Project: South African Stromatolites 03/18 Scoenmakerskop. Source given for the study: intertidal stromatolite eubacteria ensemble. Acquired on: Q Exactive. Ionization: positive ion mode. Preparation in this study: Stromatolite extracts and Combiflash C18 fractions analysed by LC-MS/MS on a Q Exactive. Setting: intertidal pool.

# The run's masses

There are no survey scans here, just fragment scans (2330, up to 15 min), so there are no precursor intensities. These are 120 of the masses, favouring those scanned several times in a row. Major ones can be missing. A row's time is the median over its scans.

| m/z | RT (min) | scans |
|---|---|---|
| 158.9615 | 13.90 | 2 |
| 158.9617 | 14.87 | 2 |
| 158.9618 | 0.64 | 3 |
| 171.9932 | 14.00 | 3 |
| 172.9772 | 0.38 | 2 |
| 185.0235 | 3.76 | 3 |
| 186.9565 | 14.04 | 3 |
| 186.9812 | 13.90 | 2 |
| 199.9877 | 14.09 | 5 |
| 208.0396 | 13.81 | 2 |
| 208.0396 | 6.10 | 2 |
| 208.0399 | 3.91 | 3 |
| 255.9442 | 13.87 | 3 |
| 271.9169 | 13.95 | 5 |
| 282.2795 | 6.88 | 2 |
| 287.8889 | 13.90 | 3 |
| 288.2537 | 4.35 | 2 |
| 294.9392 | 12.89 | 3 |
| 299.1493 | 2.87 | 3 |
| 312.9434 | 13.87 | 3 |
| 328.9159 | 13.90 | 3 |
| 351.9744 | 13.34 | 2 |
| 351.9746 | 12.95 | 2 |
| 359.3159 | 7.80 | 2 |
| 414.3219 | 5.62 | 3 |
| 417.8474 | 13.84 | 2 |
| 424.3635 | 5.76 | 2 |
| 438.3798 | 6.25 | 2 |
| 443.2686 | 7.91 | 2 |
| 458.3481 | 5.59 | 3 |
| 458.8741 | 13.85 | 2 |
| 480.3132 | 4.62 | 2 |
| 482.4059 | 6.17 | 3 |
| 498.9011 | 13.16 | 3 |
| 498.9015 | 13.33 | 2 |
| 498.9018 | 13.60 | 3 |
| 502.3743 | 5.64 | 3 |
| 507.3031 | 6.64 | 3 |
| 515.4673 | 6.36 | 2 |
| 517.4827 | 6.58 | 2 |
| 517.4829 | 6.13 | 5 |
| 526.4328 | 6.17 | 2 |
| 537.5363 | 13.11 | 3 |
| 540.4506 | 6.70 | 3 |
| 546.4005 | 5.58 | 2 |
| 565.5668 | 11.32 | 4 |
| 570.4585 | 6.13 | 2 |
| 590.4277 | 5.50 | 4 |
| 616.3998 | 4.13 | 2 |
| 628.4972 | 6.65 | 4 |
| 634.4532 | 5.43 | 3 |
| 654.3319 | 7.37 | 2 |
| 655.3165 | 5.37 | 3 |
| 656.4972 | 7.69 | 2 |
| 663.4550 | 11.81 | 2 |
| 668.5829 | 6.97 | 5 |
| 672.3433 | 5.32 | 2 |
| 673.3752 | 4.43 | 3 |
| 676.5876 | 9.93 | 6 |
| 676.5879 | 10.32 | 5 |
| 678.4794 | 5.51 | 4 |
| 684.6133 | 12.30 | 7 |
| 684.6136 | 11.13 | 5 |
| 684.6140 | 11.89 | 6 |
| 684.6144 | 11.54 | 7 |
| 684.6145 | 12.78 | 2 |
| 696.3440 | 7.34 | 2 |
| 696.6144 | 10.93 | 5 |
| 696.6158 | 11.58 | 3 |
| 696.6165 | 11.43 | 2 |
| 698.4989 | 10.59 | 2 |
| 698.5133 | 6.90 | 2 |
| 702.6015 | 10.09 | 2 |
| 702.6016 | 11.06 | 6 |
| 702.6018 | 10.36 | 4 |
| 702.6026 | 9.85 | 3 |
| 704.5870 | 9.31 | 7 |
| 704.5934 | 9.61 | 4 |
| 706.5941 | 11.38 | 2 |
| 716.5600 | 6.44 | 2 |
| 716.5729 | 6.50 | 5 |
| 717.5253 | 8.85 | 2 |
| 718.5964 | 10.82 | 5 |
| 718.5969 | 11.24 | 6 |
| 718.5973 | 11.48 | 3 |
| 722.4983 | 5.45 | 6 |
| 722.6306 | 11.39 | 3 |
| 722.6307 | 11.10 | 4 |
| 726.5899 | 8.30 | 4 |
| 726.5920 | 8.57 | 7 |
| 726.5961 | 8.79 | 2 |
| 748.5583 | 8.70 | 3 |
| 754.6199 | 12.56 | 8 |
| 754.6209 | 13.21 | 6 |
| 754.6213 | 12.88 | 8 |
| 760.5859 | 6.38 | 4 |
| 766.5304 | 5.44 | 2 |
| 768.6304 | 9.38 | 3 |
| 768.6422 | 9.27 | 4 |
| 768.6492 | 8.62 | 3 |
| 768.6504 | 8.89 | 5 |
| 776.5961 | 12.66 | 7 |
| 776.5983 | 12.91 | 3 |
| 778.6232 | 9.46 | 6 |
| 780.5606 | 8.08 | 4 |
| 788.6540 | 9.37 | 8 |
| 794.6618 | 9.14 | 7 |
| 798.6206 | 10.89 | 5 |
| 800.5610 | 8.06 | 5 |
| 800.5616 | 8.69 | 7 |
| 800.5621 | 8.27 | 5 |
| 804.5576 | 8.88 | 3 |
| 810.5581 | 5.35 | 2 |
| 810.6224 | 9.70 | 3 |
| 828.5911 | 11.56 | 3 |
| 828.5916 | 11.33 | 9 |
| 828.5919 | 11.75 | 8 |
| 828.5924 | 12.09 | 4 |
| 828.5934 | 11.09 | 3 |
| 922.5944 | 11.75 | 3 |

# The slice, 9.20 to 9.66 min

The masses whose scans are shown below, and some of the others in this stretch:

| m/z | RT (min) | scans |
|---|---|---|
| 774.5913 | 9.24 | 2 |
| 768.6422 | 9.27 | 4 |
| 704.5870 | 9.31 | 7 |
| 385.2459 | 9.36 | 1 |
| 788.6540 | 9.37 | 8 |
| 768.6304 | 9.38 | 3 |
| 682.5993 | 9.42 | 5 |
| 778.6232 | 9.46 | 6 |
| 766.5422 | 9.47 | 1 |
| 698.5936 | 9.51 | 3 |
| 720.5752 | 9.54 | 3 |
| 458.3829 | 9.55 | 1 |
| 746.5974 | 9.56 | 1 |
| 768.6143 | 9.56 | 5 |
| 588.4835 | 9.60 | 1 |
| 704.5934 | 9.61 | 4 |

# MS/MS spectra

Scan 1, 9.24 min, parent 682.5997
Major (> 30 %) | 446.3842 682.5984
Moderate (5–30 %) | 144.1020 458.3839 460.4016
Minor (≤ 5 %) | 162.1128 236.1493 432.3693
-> Precursor ion composition C41H80NO6+; no structure assigned.
Annotated peaks: 162.1128 C7H16NO3+; 236.1493 C10H22NO5+; 446.3842 C25H52NO5+; 458.3839 C26H52NO5+; 460.4016 C26H54NO5+; 682.5984 precursor

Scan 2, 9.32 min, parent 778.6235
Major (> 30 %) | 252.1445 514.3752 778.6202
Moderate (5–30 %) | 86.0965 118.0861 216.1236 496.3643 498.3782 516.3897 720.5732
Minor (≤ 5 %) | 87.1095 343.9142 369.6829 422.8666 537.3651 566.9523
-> Small ions: 118.0861 C5H12NO2+, 86.0965 C5H12N+. Formula: undetermined. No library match.

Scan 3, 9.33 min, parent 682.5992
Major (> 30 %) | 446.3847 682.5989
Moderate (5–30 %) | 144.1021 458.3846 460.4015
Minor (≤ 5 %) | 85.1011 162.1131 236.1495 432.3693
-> The ion is best explained as C41H80NO6+.
Annotated peaks: 162.1131 C7H16NO3+; 236.1495 C10H22NO5+; 446.3847 C25H52NO5+; 458.3846 C26H52NO5+; 460.4015 C26H54NO5+; 682.5989 precursor

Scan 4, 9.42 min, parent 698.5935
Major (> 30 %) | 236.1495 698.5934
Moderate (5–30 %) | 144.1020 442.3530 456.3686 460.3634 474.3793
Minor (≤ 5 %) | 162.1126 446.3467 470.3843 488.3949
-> Level 3: DGTS 31:0 | C41H79NO7 | [M+H]+.
Annotated peaks: 144.1020 C7H14NO2+; 162.1126 C7H16NO3+; 236.1495 C10H22NO5+; 442.3530 C25H48NO5+; 456.3686 C26H50NO5+; 460.3634 C25H50NO6+; 474.3793 C26H52NO6+; 488.3949 C27H54NO6+; 698.5934 precursor

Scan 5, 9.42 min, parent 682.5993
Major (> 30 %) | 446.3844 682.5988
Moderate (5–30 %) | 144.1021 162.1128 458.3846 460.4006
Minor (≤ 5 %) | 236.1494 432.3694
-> The ion is best explained as C41H80NO6+.
Annotated peaks: 162.1128 C7H16NO3+; 236.1494 C10H22NO5+; 446.3844 C25H52NO5+; 458.3846 C26H52NO5+; 460.4006 C26H54NO5+; 682.5988 precursor

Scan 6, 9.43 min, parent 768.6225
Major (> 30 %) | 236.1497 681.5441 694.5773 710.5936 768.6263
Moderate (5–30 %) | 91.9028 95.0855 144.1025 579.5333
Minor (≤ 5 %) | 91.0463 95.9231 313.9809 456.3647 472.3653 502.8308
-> Small ions: 144.1025 C7H14NO2+, 95.0855 C7H11+. Formula: undetermined. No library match.

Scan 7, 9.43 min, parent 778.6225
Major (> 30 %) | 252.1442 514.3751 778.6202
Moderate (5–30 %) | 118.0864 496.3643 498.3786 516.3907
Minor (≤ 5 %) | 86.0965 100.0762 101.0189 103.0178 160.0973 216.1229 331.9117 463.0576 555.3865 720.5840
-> Small ions: 160.0973 C7H14NO3+, 118.0864 C5H12NO2+, 100.0762 C5H10NO+, 86.0965 C5H12N+. Formula: undetermined. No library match.

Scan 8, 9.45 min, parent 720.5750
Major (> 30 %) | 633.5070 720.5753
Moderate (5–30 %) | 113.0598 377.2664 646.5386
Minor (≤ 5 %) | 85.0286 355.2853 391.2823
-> Best ion formula, uncertain: C41H79NNaO7+.
Annotated peaks: 85.0286 C4H5O2+; 113.0598 C6H9O2+; 377.2664 C21H38NaO4+; 391.2823 C22H40NaO4+; 633.5070 C37H70NaO6+ (C4H9NO lost); 646.5386 C38H73NNaO5+ (C3H6O2 lost); 720.5753 precursor

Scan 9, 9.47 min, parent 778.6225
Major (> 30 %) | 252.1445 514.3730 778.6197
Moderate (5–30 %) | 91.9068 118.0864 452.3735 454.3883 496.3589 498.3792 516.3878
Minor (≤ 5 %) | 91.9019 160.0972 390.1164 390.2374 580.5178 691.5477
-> Small ions: 160.0972 C7H14NO3+, 118.0864 C5H12NO2+. Formula: undetermined. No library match.

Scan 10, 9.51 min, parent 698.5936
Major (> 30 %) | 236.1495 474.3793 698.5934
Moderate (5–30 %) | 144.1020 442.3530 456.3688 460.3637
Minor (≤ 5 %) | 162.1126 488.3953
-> Level 3: DGTS 31:0 | C41H79NO7 | [M+H]+.
Annotated peaks: 144.1020 C7H14NO2+; 162.1126 C7H16NO3+; 236.1495 C10H22NO5+; 442.3530 C25H48NO5+; 456.3688 C26H50NO5+; 460.3637 C25H50NO6+; 474.3793 C26H52NO6+; 698.5934 precursor

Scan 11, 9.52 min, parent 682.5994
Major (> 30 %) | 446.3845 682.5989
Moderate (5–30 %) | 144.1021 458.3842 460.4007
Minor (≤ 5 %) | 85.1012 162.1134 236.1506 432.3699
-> Formula only (level 4): ion C41H80NO6+; adduct uncertain.
Annotated peaks: 162.1134 C7H16NO3+; 446.3845 C25H52NO5+; 458.3842 C26H52NO5+; 460.4007 C26H54NO5+; 682.5989 precursor

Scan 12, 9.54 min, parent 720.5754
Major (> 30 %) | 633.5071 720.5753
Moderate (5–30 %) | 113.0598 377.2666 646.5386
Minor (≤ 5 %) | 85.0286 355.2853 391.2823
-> Best ion formula, uncertain: C41H79NNaO7+.
Annotated peaks: 113.0598 C6H9O2+; 377.2666 C21H38NaO4+; 391.2823 C22H40NaO4+; 633.5071 C37H70NaO6+ (C4H9NO lost); 646.5386 C38H73NNaO5+ (C3H6O2 lost); 720.5753 precursor

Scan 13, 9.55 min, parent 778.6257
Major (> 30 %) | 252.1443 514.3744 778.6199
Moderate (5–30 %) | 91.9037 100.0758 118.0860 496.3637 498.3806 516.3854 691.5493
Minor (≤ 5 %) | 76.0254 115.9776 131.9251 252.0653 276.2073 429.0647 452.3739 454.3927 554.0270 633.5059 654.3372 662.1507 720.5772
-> Small ions: 118.0860 C5H12NO2+, 100.0758 C5H10NO+. Formula: undetermined. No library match.

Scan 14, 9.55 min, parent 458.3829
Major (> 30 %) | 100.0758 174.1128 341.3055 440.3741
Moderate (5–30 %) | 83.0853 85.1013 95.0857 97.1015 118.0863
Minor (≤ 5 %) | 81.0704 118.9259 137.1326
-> Precursor ion composition C26H52NO5+; no structure assigned.
Annotated peaks: 81.0704 C6H9+; 83.0853 C6H11+; 85.1013 C6H13+; 95.0857 C7H11+; 97.1015 C7H13+; 100.0758 C5H10NO+; 118.0863 C5H12NO2+; 174.1128 C8H16NO3+; 341.3055 C21H41O3+; 440.3741 C26H50NO4+ (H2O lost)

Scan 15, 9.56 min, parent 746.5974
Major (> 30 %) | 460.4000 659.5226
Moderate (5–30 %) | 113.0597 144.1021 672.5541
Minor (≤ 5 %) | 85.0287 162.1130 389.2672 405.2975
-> Small ions: 144.1021 C7H14NO2+, 113.0597 C6H9O2+. Formula: undetermined. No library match.

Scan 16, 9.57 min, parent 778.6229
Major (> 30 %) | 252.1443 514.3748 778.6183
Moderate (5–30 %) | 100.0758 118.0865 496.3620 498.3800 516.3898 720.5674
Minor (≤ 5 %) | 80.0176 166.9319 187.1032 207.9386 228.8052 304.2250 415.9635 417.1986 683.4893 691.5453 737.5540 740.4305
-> Small ions: 118.0865 C5H12NO2+, 100.0758 C5H10NO+. Formula: undetermined. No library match.

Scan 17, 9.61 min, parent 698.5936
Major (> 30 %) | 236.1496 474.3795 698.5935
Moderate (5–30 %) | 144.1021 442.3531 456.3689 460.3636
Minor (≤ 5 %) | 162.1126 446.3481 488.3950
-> Level 3: DGTS 31:0 | C41H79NO7 | [M+H]+.
Annotated peaks: 144.1021 C7H14NO2+; 162.1126 C7H16NO3+; 236.1496 C10H22NO5+; 442.3531 C25H48NO5+; 456.3689 C26H50NO5+; 460.3636 C25H50NO6+; 474.3795 C26H52NO6+; 488.3950 C27H54NO6+; 698.5935 precursor

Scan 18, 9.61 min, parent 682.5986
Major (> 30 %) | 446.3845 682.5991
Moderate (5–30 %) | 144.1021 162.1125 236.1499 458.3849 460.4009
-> Level 4: C41H80NO6+.
Annotated peaks: 162.1125 C7H16NO3+; 236.1499 C10H22NO5+; 446.3845 C25H52NO5+; 458.3849 C26H52NO5+; 460.4009 C26H54NO5+; 682.5991 precursor

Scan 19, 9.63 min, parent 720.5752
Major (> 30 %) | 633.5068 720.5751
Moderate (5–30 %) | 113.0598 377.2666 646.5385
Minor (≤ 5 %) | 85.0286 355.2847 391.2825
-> Best ion formula, uncertain: C41H79NNaO7+.
Annotated peaks: 113.0598 C6H9O2+; 377.2666 C21H38NaO4+; 633.5068 C37H70NaO6+ (C4H9NO lost); 646.5385 C38H73NNaO5+ (C3H6O2 lost); 720.5751 precursor

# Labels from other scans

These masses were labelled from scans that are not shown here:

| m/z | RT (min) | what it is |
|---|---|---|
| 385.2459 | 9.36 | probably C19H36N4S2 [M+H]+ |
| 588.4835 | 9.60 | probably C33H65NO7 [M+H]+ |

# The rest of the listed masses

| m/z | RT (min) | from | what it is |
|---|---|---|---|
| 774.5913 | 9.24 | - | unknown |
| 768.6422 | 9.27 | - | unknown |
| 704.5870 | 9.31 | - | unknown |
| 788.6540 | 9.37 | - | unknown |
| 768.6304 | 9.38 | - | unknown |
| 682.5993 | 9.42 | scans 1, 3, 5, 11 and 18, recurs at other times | C41H80NO6+ (perhaps background, or a peak's tail) |
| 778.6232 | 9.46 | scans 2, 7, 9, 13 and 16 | unknown |
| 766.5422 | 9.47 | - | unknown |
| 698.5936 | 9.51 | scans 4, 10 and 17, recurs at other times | DGTS 31:0, C41H79NO7 [M+H]+ (perhaps background, or a peak's tail) |
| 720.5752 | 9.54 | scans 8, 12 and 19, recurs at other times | tentatively C41H79NNaO7+ (perhaps background, or a peak's tail) |
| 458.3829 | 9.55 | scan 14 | C26H52NO5+ |
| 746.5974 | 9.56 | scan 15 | unknown |
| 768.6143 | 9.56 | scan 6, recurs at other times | unknown (perhaps background, or a peak's tail) |
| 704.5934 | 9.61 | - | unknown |